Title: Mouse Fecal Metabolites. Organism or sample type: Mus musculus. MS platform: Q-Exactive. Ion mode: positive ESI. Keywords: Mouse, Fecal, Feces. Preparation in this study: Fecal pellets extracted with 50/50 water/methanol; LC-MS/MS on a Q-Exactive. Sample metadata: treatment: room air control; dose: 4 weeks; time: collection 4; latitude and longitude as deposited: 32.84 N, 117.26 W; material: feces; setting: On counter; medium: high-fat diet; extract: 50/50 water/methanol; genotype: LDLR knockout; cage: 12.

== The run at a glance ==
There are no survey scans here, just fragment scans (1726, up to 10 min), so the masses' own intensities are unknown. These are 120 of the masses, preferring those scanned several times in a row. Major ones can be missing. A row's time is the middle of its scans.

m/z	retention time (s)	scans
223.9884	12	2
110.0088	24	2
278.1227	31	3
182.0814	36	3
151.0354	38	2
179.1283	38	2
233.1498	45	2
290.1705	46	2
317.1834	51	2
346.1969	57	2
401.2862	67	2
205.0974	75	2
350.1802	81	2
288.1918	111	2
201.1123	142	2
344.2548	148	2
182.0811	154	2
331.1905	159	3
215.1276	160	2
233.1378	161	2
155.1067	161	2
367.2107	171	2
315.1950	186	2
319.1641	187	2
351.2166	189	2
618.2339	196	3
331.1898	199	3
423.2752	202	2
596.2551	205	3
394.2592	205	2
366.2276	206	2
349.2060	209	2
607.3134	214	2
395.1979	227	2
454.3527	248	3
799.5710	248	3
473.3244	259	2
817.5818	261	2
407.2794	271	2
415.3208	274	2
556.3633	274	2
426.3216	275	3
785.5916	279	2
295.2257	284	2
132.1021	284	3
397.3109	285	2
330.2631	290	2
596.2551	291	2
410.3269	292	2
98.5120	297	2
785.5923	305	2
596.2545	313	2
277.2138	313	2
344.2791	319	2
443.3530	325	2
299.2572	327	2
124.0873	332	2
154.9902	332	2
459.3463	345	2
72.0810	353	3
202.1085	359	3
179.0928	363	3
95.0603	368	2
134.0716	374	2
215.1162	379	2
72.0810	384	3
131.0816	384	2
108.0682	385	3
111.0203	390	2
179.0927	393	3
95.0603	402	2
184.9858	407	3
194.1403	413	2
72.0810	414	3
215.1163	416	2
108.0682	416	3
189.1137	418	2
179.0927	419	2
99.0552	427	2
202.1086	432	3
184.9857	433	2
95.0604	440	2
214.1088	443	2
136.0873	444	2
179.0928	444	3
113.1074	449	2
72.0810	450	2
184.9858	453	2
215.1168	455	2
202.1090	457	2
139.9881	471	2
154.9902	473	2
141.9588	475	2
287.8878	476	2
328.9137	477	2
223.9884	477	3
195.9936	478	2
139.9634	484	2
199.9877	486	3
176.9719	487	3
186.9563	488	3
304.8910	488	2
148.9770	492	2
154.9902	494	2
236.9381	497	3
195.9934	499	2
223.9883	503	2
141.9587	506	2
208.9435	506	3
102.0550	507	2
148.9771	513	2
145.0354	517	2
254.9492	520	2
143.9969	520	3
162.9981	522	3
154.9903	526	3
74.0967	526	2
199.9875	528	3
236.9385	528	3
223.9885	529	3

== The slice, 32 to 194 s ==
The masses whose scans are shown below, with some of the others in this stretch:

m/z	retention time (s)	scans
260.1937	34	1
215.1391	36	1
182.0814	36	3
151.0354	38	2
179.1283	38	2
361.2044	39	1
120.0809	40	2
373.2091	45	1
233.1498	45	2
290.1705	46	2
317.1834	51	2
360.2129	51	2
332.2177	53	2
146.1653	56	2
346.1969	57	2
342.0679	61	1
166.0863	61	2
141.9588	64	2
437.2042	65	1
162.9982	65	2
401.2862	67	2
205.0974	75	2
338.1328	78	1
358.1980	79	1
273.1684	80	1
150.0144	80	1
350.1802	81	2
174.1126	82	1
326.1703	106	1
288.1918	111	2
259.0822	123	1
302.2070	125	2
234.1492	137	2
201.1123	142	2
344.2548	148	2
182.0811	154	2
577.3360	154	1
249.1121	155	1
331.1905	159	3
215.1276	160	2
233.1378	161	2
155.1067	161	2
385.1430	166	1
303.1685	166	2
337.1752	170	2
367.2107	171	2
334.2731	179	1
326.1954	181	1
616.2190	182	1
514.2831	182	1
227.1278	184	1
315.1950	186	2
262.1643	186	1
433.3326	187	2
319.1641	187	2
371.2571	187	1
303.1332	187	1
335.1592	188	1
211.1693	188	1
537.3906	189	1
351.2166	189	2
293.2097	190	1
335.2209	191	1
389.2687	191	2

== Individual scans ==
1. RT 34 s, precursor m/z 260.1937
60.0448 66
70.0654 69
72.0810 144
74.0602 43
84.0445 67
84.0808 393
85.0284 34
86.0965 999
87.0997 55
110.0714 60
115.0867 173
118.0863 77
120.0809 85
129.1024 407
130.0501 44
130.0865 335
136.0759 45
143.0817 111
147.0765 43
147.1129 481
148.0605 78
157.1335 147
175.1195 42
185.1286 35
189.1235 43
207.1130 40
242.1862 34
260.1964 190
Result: By mass alone: 60.0448 C2H6NO+.

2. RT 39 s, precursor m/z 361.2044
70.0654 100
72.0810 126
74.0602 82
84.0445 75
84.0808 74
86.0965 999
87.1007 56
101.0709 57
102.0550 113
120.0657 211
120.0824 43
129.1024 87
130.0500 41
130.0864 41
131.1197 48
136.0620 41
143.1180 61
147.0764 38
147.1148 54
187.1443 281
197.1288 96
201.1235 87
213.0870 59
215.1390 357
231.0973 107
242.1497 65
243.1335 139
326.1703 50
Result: By mass alone: 120.0657 C4H10NO3+, 102.0550 C4H8NO2+, 101.0709 C4H9N2O+, 86.0965 C5H12N+, 84.0808 C5H10N+, 84.0445 C4H6NO+, 74.0602 C3H8NO+, 72.0810 C4H10N+, 70.0654 C4H8N+.

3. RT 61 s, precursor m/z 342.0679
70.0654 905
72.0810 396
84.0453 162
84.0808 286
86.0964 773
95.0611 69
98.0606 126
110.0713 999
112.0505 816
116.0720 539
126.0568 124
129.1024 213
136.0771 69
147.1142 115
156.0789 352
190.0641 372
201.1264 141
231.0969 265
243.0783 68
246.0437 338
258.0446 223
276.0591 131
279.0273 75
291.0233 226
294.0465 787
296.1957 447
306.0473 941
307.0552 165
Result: Mass differences fit 2 H2O to 306.0473. By mass alone: 129.1024 C6H13N2O+, 98.0606 C5H8NO+, 95.0611 C5H7N2+, 86.0964 C5H12N+, 84.0808 C5H10N+, 84.0453 C4H6NO+, 72.0810 C4H10N+, 70.0654 C4H8N+. Candidate ion formulas, none certain: C14H17ClN3O3S+ 0.10.

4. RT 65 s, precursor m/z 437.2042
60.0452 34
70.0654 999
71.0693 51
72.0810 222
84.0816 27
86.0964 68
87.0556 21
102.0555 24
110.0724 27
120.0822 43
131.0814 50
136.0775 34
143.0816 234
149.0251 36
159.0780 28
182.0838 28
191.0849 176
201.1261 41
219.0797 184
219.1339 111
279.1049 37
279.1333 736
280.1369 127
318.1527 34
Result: Likely formula C20H28N4O7 ([M+H]+, ion C20H29N4O7+). (p = 0.91). Likely class: Polypeptides.
Chance of each structure for C20H28N4O7 [M+H]+:
- 0.12 CC(NC(=O)C(N)CO)C(=O)N1CCCC1C(=O)NC(Cc1ccc(O)cc1)C(=O)O (in silico)
- 0.04 CC(N)C(=O)NC(CO)C(=O)N1CCCC1C(=O)NC(Cc1ccc(O)cc1)C(=O)O (in silico)
- 0.84 none of these
Annotated peaks:
- 279.1333 = C14H19N2O4+
- 219.1339 = C9H19N2O4+
- 219.0797 = C16H11O+
- 191.0849 = C15H11+
- 143.0816 = C6H11N2O2+
- 131.0814 = C5H11N2O2+
- 86.0964 = C5H12N+
- 72.0810 = C4H10N+
- 70.0654 = C4H8N+

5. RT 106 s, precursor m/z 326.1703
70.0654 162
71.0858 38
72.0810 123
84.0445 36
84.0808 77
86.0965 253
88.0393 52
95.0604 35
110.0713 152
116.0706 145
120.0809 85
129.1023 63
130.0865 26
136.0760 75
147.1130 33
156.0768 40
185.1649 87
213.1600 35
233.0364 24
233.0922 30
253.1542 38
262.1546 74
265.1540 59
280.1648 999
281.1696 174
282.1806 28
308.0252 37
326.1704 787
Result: Likely formula C15H23N3O5 ([M+H]+, ion C15H24N3O5+). (p = 0.83).
Annotated peaks:
- 326.1704 = C15H24N3O5+ precursor
- 280.1648 = C14H22N3O3+ (CH2O2 lost)
- 265.1540 = C14H21N2O3+ (CH3NO2 lost)
- 262.1546 = C14H20N3O2+ (CH2O2 + H2O lost)
- 185.1649 = C10H21N2O+
- 156.0768 = C6H10N3O2+
- 136.0760 = C8H10NO+
- 129.1023 = C6H13N2O+
- 120.0809 = C8H10N+
- 116.0706 = C5H10NO2+
- 110.0713 = C5H8N3+
- 88.0393 = C3H6NO2+
- 86.0965 = C5H12N+
- 84.0808 = C5H10N+
- 72.0810 = C4H10N+
- 70.0654 = C4H8N+

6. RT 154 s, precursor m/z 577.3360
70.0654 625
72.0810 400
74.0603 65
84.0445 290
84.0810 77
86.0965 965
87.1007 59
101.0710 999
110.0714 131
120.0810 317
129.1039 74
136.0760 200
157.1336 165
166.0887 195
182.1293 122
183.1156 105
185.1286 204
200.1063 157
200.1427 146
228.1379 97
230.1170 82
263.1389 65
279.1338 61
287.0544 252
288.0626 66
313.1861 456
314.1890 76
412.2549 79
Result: Likely formula C28H44N6O7 ([M+H]+, ion C28H45N6O7+). (p = 0.96). Likely class: Carboxylic acids and derivatives.
Chance of each structure for C28H44N6O7 [M+H]+:
- 0.20 CCC(C)C(N)C(=O)NC(C)C(=O)NC(CCC(N)=O)C(=O)NC(C(=O)NC(Cc1ccccc1)C(=O)O)C(C)C (in silico)
- 0.80 none of these
Annotated peaks:
- 412.2549 = C19H34N5O5+
- 313.1861 = C14H25N4O4+
- 288.0626 = C13H10N3O5+
- 287.0544 = C15H11O6+
- 263.1389 = C14H19N2O3+
- 230.1170 = C14H16NO2+
- 228.1379 = C15H18NO+
- 200.1427 = C14H18N+
- 200.1063 = C13H14NO+
- 185.1286 = C9H17N2O2+
- 182.1293 = C9H16N3O+
- 157.1336 = C8H17N2O+
- 136.0760 = C8H10NO+
- 120.0810 = C8H10N+
- 110.0714 = C5H8N3+
- 101.0710 = C4H9N2O+
- 86.0965 = C5H12N+
- 84.0810 = C5H10N+
- 84.0445 = C4H6NO+
- 74.0603 = C3H8NO+
- 72.0810 = C4H10N+
- 70.0654 = C4H8N+

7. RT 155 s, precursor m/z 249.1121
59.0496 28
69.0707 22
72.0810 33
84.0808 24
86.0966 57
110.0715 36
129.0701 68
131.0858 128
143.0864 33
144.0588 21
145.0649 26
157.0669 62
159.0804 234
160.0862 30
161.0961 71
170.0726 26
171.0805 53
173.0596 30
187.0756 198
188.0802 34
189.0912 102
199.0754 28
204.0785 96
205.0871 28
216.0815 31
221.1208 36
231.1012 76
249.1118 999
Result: Best formula C14H16O4 as [M+H]+; not identified further.
Annotated peaks:
- 249.1118 = C14H17O4+ precursor
- 231.1012 = C14H15O3+ (H2O lost)
- 205.0871 = C12H13O3+ (C2H4O lost)
- 204.0785 = C12H12O3+•
- 199.0754 = C13H11O2+
- 189.0912 = C12H13O2+ (C2H4O2 lost)
- 187.0756 = C12H11O2+ (C2H6O2 lost)
- 173.0596 = C11H9O2+ (C3H8O2 lost)
- 171.0805 = C12H11O+ (C2H6O3 lost)
- 170.0726 = C12H10O+•
- 161.0961 = C11H13O+ (C3H4O3 lost)
- 159.0804 = C11H11O+ (C3H6O3 lost)
- 145.0649 = C10H9O+
- 143.0864 = C11H11+
- 131.0858 = C10H11+
- 129.0701 = C10H9+
- 69.0707 = C5H9+
- 59.0496 = C3H7O+

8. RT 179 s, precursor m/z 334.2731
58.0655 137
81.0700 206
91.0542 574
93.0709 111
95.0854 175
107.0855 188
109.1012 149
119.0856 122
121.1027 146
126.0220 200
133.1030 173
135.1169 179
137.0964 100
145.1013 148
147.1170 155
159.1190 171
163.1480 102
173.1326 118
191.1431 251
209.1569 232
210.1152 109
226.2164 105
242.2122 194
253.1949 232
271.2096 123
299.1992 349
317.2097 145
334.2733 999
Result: Composition C21H36NO2+; not identified further. (p = 0.97).
Chance of each structure:
- 0.05 CC=C1CCC2C3C(O)C(O)C4CC(N)CCC4(C)C3CCC12C as [M+H]+
- 0.04 pregnenolone, CC(=O)C1CCC2C3CC=C4CC(O)CCC4(C)C3CCC12C as [M+NH4]+
- 0.03 CC(O)C1(N)CCC2C3CC=C4CC(O)CCC4(C)C3CCC21C as [M+H]+
- 0.88 none of these
Annotated peaks:
- 334.2733 = C21H36NO2+ precursor
- 253.1949 = C19H25+
- 242.2122 = C14H28NO2+ (C7H8 lost)
- 226.2164 = C14H28NO+
- 191.1431 = C13H19O+
- 173.1326 = C13H17+
- 163.1480 = C12H19+
- 147.1170 = C11H15+
- 145.1013 = C11H13+
- 137.0964 = C9H13O+
- 135.1169 = C10H15+
- 119.0856 = C9H11+
- 109.1012 = C8H13+
- 107.0855 = C8H11+
- 95.0854 = C7H11+
- 93.0709 = C7H9+
- 91.0542 = C7H7+
- 81.0700 = C6H9+
- 58.0655 = C3H8N+

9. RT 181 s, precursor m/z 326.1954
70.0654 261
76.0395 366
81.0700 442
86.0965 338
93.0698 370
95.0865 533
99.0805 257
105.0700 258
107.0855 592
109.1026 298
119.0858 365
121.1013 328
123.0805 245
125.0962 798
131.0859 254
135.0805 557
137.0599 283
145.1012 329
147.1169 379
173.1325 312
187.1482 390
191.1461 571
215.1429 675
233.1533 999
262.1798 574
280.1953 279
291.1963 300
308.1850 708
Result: Composition C17H28NO5+; not identified further. (p = 0.98).
Annotated peaks:
- 308.1850 = C17H26NO4+ (H2O lost)
- 262.1798 = C16H24NO2+ (CH2O2 + H2O lost)
- 233.1533 = C15H21O2+ (C2H7NO3 lost)
- 215.1429 = C15H19O+
- 187.1482 = C14H19+
- 173.1325 = C13H17+
- 147.1169 = C11H15+
- 145.1012 = C11H13+
- 137.0599 = C8H9O2+
- 135.0805 = C9H11O+
- 131.0859 = C10H11+
- 125.0962 = C8H13O+
- 123.0805 = C8H11O+
- 119.0858 = C9H11+
- 107.0855 = C8H11+
- 105.0700 = C8H9+
- 99.0805 = C6H11O+
- 95.0865 = C7H11+
- 93.0698 = C7H9+
- 86.0965 = C5H12N+
- 81.0700 = C6H9+
- 76.0395 = C2H6NO2+
- 70.0654 = C4H8N+

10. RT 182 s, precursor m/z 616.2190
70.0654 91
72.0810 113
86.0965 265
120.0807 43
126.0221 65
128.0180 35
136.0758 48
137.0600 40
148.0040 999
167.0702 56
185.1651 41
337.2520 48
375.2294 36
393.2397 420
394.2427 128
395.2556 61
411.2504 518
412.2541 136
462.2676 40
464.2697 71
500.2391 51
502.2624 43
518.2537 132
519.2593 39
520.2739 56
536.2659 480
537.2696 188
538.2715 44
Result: Likely formula C26H43NO10S2 ([M+Na]+, ion C26H43NNaO10S2+). (p = 0.98). Likely class: Steroids and steroid derivatives.
Annotated peaks:
- 536.2659 = C26H43NNaO7S+ (SO3 lost)
- 518.2537 = C26H41NNaO6S+ (H2O4S lost)
- 464.2697 = C22H42NO7S+
- 411.2504 = C24H36NaO4+
- 395.2556 = C24H36NaO3+
- 167.0702 = C9H11O3+
- 137.0600 = C8H9O2+
- 136.0758 = C8H10NO+
- 126.0221 = C2H8NO3S+
- 120.0807 = C8H10N+
- 86.0965 = C5H12N+
- 72.0810 = C4H10N+
- 70.0654 = C4H8N+

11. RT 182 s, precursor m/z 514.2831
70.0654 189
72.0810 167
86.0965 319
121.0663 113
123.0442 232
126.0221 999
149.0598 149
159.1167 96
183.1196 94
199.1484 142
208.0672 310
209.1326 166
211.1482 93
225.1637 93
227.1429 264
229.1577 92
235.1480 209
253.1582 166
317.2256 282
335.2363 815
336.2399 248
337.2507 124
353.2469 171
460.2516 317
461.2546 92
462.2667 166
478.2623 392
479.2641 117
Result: Composition C26H44NO7S+; not identified further. (p = 1.00). Likely class: Steroids and steroid derivatives.
Annotated peaks:
- 478.2623 = C26H40NO5S+ (2 H2O lost)
- 460.2516 = C26H38NO4S+ (3 H2O lost)
- 353.2469 = C24H33O2+
- 335.2363 = C24H31O+
- 317.2256 = C24H29+
- 253.1582 = C18H21O+
- 235.1480 = C18H19+
- 229.1577 = C16H21O+
- 227.1429 = C16H19O+
- 225.1637 = C17H21+
- 211.1482 = C16H19+
- 209.1326 = C16H17+
- 199.1484 = C15H19+
- 183.1196 = C11H19S+
- 159.1167 = C12H15+
- 149.0598 = C9H9O2+
- 126.0221 = C2H8NO3S+
- 123.0442 = C7H7O2+
- 86.0965 = C5H12N+
- 72.0810 = C4H10N+
- 70.0654 = C4H8N+

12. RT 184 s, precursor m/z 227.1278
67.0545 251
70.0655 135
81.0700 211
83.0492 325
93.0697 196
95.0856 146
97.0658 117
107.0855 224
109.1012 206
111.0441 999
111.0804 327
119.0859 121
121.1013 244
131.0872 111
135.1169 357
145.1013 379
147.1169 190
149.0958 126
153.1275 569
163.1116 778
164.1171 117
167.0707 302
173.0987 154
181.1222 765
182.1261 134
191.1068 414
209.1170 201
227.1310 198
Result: Precursor ion composition C12H19O4+; no structure assigned.
Annotated peaks:
- 209.1170 = C12H17O3+ (H2O lost)
- 191.1068 = C12H15O2+ (2 H2O lost)
- 181.1222 = C11H17O2+ (CH2O2 lost)
- 167.0707 = C9H11O3+ (C3H8O lost)
- 163.1116 = C11H15O+ (CH2O2 + H2O lost)
- 153.1275 = C10H17O+ (C2H2O3 lost)
- 149.0958 = C10H13O+ (C2H6O3 lost)
- 147.1169 = C11H15+ (CH4O4 lost)
- 145.1013 = C11H13+
- 135.1169 = C10H15+ (C2H4O4 lost)
- 119.0859 = C9H11+
- 111.0804 = C7H11O+
- 111.0441 = C6H7O2+
- 109.1012 = C8H13+
- 107.0855 = C8H11+
- 97.0658 = C6H9O+
- 95.0856 = C7H11+
- 93.0697 = C7H9+
- 83.0492 = C5H7O+
- 81.0700 = C6H9+
- 67.0545 = C5H7+

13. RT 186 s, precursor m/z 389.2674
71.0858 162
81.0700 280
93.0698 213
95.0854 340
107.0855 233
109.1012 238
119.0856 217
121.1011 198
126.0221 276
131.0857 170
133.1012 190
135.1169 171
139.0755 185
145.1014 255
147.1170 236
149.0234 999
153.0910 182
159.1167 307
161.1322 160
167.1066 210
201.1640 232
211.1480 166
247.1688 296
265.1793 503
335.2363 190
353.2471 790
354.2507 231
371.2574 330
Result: Formula only (level 4): ion C24H37O4+; adduct uncertain.
Annotated peaks:
- 371.2574 = C24H35O3+ (H2O lost)
- 353.2471 = C24H33O2+ (2 H2O lost)
- 335.2363 = C24H31O+ (3 H2O lost)
- 265.1793 = C16H25O3+
- 247.1688 = C16H23O2+
- 211.1480 = C16H19+
- 201.1640 = C15H21+
- 167.1066 = C10H15O2+
- 161.1322 = C12H17+
- 159.1167 = C12H15+
- 153.0910 = C9H13O2+
- 149.0234 = C8H5O3+
- 147.1170 = C11H15+
- 145.1014 = C11H13+
- 139.0755 = C8H11O2+
- 135.1169 = C10H15+
- 133.1012 = C10H13+
- 131.0857 = C10H11+
- 119.0856 = C9H11+
- 109.1012 = C8H13+
- 107.0855 = C8H11+
- 95.0854 = C7H11+
- 93.0698 = C7H9+
- 81.0700 = C6H9+
- 71.0858 = C5H11+

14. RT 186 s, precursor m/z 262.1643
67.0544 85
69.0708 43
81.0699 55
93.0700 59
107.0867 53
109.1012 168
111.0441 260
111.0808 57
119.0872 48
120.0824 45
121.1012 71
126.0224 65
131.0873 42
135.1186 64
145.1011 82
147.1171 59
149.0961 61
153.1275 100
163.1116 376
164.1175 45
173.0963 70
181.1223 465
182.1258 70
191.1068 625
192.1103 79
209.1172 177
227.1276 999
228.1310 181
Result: Likely formula C12H20O5 ([M+NH4]+, ion C12H24NO5+). (p = 0.98).
Annotated peaks:
- 227.1276 = C12H19O4+ (H2O + NH3 lost)
- 209.1172 = C12H17O3+ (2 H2O + NH3 lost)
- 191.1068 = C12H15O2+
- 181.1223 = C11H17O2+
- 173.0963 = C12H13O+
- 163.1116 = C11H15O+
- 153.1275 = C10H17O+
- 149.0961 = C10H13O+
- 147.1171 = C11H15+
- 145.1011 = C11H13+
- 111.0808 = C7H11O+
- 111.0441 = C6H7O2+
- 109.1012 = C8H13+
- 93.0700 = C7H9+
- 81.0699 = C6H9+
- 69.0708 = C5H9+
- 67.0544 = C5H7+

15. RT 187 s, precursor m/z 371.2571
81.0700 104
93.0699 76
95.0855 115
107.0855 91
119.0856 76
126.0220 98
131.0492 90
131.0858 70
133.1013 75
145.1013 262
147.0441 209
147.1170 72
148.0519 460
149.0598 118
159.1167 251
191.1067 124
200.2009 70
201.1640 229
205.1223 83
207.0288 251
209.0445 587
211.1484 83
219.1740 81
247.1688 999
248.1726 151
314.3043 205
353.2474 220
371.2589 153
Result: Composition C24H35O3+; not identified further. (p = 1.00). Likely class: Steroids and steroid derivatives. May be an in-source fragment.
Annotated peaks:
- 371.2589 = C24H35O3+ precursor
- 353.2474 = C24H33O2+ (H2O lost)
- 247.1688 = C16H23O2+
- 219.1740 = C15H23O+
- 211.1484 = C16H19+
- 205.1223 = C13H17O2+
- 201.1640 = C15H21+
- 191.1067 = C12H15O2+
- 159.1167 = C12H15+
- 149.0598 = C9H9O2+
- 148.0519 = C9H8O2+•
- 147.1170 = C11H15+
- 147.0441 = C9H7O2+
- 145.1013 = C11H13+
- 133.1013 = C10H13+
- 131.0858 = C10H11+
- 131.0492 = C9H7O+
- 119.0856 = C9H11+
- 107.0855 = C8H11+
- 95.0855 = C7H11+
- 93.0699 = C7H9+
- 81.0700 = C6H9+

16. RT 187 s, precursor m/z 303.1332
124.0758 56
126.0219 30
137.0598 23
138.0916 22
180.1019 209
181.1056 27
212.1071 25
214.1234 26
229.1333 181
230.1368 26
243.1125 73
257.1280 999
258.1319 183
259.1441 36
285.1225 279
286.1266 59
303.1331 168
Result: Composition C16H19N2O4+; not identified further. (p = 0.99).
Annotated peaks:
- 303.1331 = C16H19N2O4+ precursor
- 285.1225 = C16H17N2O3+ (H2O lost)
- 257.1280 = C15H17N2O2+ (CH2O2 lost)
- 243.1125 = C14H15N2O2+ (C2H4O2 lost)
- 229.1333 = C14H17N2O+ (C2H2O3 lost)
- 180.1019 = C10H14NO2+
- 124.0758 = C7H10NO+

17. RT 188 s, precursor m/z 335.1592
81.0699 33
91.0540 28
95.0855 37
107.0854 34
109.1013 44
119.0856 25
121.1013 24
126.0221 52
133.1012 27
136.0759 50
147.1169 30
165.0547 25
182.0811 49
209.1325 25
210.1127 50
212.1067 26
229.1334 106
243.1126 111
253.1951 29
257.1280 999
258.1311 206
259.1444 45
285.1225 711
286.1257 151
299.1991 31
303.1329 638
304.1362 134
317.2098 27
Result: Likely formula C17H22N2O5 ([M+H]+, ion C17H23N2O5+). (p = 0.97).
Annotated peaks:
- 303.1329 = C16H19N2O4+ (CH4O lost)
- 285.1225 = C16H17N2O3+
- 259.1444 = C15H19N2O2+ (C2H4O3 lost)
- 257.1280 = C15H17N2O2+ (C2H6O3 lost)
- 243.1126 = C14H15N2O2+ (C3H8O3 lost)
- 229.1334 = C14H17N2O+
- 210.1127 = C11H16NO3+
- 182.0811 = C9H12NO3+
- 136.0759 = C8H10NO+
- 109.1013 = C8H13+

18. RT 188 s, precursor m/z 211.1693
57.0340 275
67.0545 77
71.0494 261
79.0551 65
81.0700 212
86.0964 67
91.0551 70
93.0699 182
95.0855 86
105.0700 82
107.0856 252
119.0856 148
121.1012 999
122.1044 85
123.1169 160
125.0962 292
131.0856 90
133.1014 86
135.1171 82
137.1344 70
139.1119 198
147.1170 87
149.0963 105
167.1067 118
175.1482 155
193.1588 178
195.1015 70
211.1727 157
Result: Composition C13H23O2+; not identified further. (p = 1.00).
Annotated peaks:
- 193.1588 = C13H21O+ (H2O lost)
- 175.1482 = C13H19+ (2 H2O lost)
- 167.1067 = C10H15O2+ (C3H8 lost)
- 149.0963 = C10H13O+
- 147.1170 = C11H15+
- 139.1119 = C9H15O+ (C4H8O lost)
- 135.1171 = C10H15+ (C3H8O2 lost)
- 133.1014 = C10H13+
- 131.0856 = C10H11+
- 125.0962 = C8H13O+ (C5H10O lost)
- 123.1169 = C9H15+ (C4H8O2 lost)
- 107.0856 = C8H11+
- 105.0700 = C8H9+
- 95.0855 = C7H11+
- 93.0699 = C7H9+
- 91.0551 = C7H7+
- 81.0700 = C6H9+
- 79.0551 = C6H7+
- 71.0494 = C4H7O+
- 67.0545 = C5H7+
- 57.0340 = C3H5O+

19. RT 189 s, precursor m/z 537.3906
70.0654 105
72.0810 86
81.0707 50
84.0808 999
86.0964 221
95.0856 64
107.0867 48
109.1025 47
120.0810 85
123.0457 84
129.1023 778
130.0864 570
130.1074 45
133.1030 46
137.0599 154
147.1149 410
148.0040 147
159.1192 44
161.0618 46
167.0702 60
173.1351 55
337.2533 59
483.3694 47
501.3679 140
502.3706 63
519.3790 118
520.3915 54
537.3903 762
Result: Likely formula C30H52N2O6 ([M+H]+, ion C30H53N2O6+). (p = 0.97). Likely class: Steroids and steroid derivatives.
Chance of each structure for C30H52N2O6 [M+H]+:
- 0.07 Lys-bMCA, CC(CCC(=O)NC(CCCCN)C(=O)O)C1CCC2C3C(O)C(O)C4CC(O)CCC4(C)C3CCC12C (in silico)
- 0.05 Lys-CA, CC(CCC(=O)NC(CCCCN)C(=O)O)C1CCC2C3C(O)CC4CC(O)CCC4(C)C3CC(O)C12C
- 0.88 none of these
Annotated peaks:
- 537.3903 = C30H53N2O6+ precursor
- 519.3790 = C30H51N2O5+ (H2O lost)
- 501.3679 = C30H49N2O4+ (2 H2O lost)
- 483.3694 = C28H51O6+ (C2H2N2 lost)
- 167.0702 = C9H11O3+
- 137.0599 = C8H9O2+
- 130.0864 = C6H12NO2+
- 129.1023 = C6H13N2O+
- 120.0810 = C8H10N+
- 95.0856 = C7H11+
- 86.0964 = C5H12N+
- 84.0808 = C5H10N+
- 81.0707 = C6H9+
- 72.0810 = C4H10N+
- 70.0654 = C4H8N+

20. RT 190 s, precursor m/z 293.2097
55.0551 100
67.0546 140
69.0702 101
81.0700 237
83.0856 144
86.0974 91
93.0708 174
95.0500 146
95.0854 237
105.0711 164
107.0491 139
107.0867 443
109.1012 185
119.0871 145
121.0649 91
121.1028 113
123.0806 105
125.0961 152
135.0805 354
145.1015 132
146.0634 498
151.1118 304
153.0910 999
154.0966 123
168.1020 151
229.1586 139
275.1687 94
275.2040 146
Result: Composition C18H29O3+; not identified further. (p = 0.99).
Annotated peaks:
- 229.1586 = C16H21O+
- 153.0910 = C9H13O2+
- 151.1118 = C10H15O+
- 145.1015 = C11H13+
- 135.0805 = C9H11O+
- 125.0961 = C8H13O+
- 123.0806 = C8H11O+
- 121.0649 = C8H9O+
- 109.1012 = C8H13+
- 107.0491 = C7H7O+
- 95.0854 = C7H11+
- 95.0500 = C6H7O+
- 93.0708 = C7H9+
- 83.0856 = C6H11+
- 81.0700 = C6H9+
- 69.0702 = C5H9+
- 67.0546 = C5H7+
- 55.0551 = C4H7+

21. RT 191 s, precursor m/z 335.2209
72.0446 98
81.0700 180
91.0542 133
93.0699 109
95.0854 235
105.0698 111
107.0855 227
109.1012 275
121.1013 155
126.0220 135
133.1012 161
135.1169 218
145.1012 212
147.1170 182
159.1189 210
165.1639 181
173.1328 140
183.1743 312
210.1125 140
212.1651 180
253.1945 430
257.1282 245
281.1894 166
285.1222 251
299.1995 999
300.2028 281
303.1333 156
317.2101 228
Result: Likely formula C20H30O4 ([M+H]+, ion C20H31O4+). (p = 0.89).
Annotated peaks:
- 317.2101 = C20H29O3+ (H2O lost)
- 299.1995 = C20H27O2+ (2 H2O lost)
- 281.1894 = C20H25O+ (3 H2O lost)
- 253.1945 = C19H25+
- 183.1743 = C12H23O+
- 173.1328 = C13H17+
- 165.1639 = C12H21+
- 147.1170 = C11H15+
- 145.1012 = C11H13+
- 135.1169 = C10H15+
- 133.1012 = C10H13+
- 109.1012 = C8H13+
- 107.0855 = C8H11+
- 105.0698 = C8H9+
- 95.0854 = C7H11+
- 93.0699 = C7H9+
- 91.0542 = C7H7+
- 81.0700 = C6H9+

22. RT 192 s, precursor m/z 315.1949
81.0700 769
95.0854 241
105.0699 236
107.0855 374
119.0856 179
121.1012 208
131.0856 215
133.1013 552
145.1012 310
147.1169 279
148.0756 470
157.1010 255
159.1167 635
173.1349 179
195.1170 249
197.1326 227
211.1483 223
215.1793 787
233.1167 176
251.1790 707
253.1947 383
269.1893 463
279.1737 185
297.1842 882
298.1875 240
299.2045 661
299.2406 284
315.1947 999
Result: Composition C20H27O3+; not identified further. (p = 1.00).
Annotated peaks:
- 315.1947 = C20H27O3+ precursor
- 297.1842 = C20H25O2+ (H2O lost)
- 279.1737 = C20H23O+ (2 H2O lost)
- 269.1893 = C19H25O+ (CH2O2 lost)
- 253.1947 = C19H25+ (CH2O3 lost)
- 251.1790 = C19H23+ (CH2O2 + H2O lost)
- 233.1167 = C14H17O3+ (C6H10 lost)
- 215.1793 = C16H23+
- 211.1483 = C16H19+
- 197.1326 = C15H17+
- 195.1170 = C15H15+
- 159.1167 = C12H15+
- 157.1010 = C12H13+
- 147.1169 = C11H15+
- 145.1012 = C11H13+
- 133.1013 = C10H13+
- 131.0856 = C10H11+
- 119.0856 = C9H11+
- 107.0855 = C8H11+
- 105.0699 = C8H9+
- 95.0854 = C7H11+
- 81.0700 = C6H9+

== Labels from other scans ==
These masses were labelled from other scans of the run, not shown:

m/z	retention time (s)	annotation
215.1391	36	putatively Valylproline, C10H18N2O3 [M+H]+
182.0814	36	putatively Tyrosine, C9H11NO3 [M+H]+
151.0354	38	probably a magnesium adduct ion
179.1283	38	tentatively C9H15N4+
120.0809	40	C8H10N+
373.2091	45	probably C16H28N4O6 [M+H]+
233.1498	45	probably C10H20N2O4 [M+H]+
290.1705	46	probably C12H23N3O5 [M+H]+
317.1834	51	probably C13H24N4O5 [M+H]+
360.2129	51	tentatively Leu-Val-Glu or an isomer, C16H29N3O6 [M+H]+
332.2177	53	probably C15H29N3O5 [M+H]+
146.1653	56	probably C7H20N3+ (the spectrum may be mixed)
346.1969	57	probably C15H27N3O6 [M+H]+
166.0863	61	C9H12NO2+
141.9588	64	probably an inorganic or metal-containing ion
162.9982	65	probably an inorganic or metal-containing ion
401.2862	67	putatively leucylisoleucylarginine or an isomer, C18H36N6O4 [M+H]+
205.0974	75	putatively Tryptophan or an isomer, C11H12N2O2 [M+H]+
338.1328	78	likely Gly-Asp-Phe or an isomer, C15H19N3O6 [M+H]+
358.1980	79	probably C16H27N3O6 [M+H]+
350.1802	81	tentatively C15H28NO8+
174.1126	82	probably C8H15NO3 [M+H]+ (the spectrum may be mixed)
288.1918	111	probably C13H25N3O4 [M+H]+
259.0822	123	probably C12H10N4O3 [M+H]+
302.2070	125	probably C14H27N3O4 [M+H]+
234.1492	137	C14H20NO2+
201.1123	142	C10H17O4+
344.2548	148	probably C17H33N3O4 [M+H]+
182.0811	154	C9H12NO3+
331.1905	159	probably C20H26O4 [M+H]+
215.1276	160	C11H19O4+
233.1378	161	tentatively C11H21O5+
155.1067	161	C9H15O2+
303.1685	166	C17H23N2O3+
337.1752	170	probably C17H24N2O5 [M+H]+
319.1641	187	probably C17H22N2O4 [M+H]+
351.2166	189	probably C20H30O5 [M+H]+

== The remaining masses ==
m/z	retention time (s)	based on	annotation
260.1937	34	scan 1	unknown
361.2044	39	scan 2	unknown
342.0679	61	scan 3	unknown
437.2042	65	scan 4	probably C20H28N4O7 [M+H]+
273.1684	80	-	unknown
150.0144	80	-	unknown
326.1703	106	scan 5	probably C15H23N3O5 [M+H]+
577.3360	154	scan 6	probably C28H44N6O7 [M+H]+
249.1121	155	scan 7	probably C14H16O4 [M+H]+
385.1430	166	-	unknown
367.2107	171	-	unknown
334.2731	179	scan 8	C21H36NO2+
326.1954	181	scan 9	C17H28NO5+
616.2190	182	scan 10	probably C26H43NO10S2 [M+Na]+
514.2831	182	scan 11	C26H44NO7S+
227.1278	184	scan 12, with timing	probably [M+H-H2O]+ of the molecule that gives 262.1643 (C12H20O5)
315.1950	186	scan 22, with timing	probably [M+H-2H2O]+ of the molecule that gives 351.2166 (C20H30O5)
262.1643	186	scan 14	probably C12H20O5 [M+NH4]+
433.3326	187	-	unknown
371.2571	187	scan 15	C24H35O3+
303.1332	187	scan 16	C16H19N2O4+
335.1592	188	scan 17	probably C17H22N2O5 [M+H]+
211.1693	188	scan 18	C13H23O2+
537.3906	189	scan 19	probably C30H52N2O6 [M+H]+
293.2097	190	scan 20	C18H29O3+
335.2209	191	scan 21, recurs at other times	probably C20H30O4 [M+H]+ (perhaps background, or a peak's tail)
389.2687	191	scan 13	C24H37O4+

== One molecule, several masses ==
- At 186 s, 2 masses probably come from one molecule, C12H20O5: 262.1643 [M+NH4]+ and 227.1278 [M+H-H2O]+.
- At 189 s, 2 masses probably come from one molecule, C20H30O5: 351.2166 [M+H]+ and 315.1950 [M+H-2H2O]+.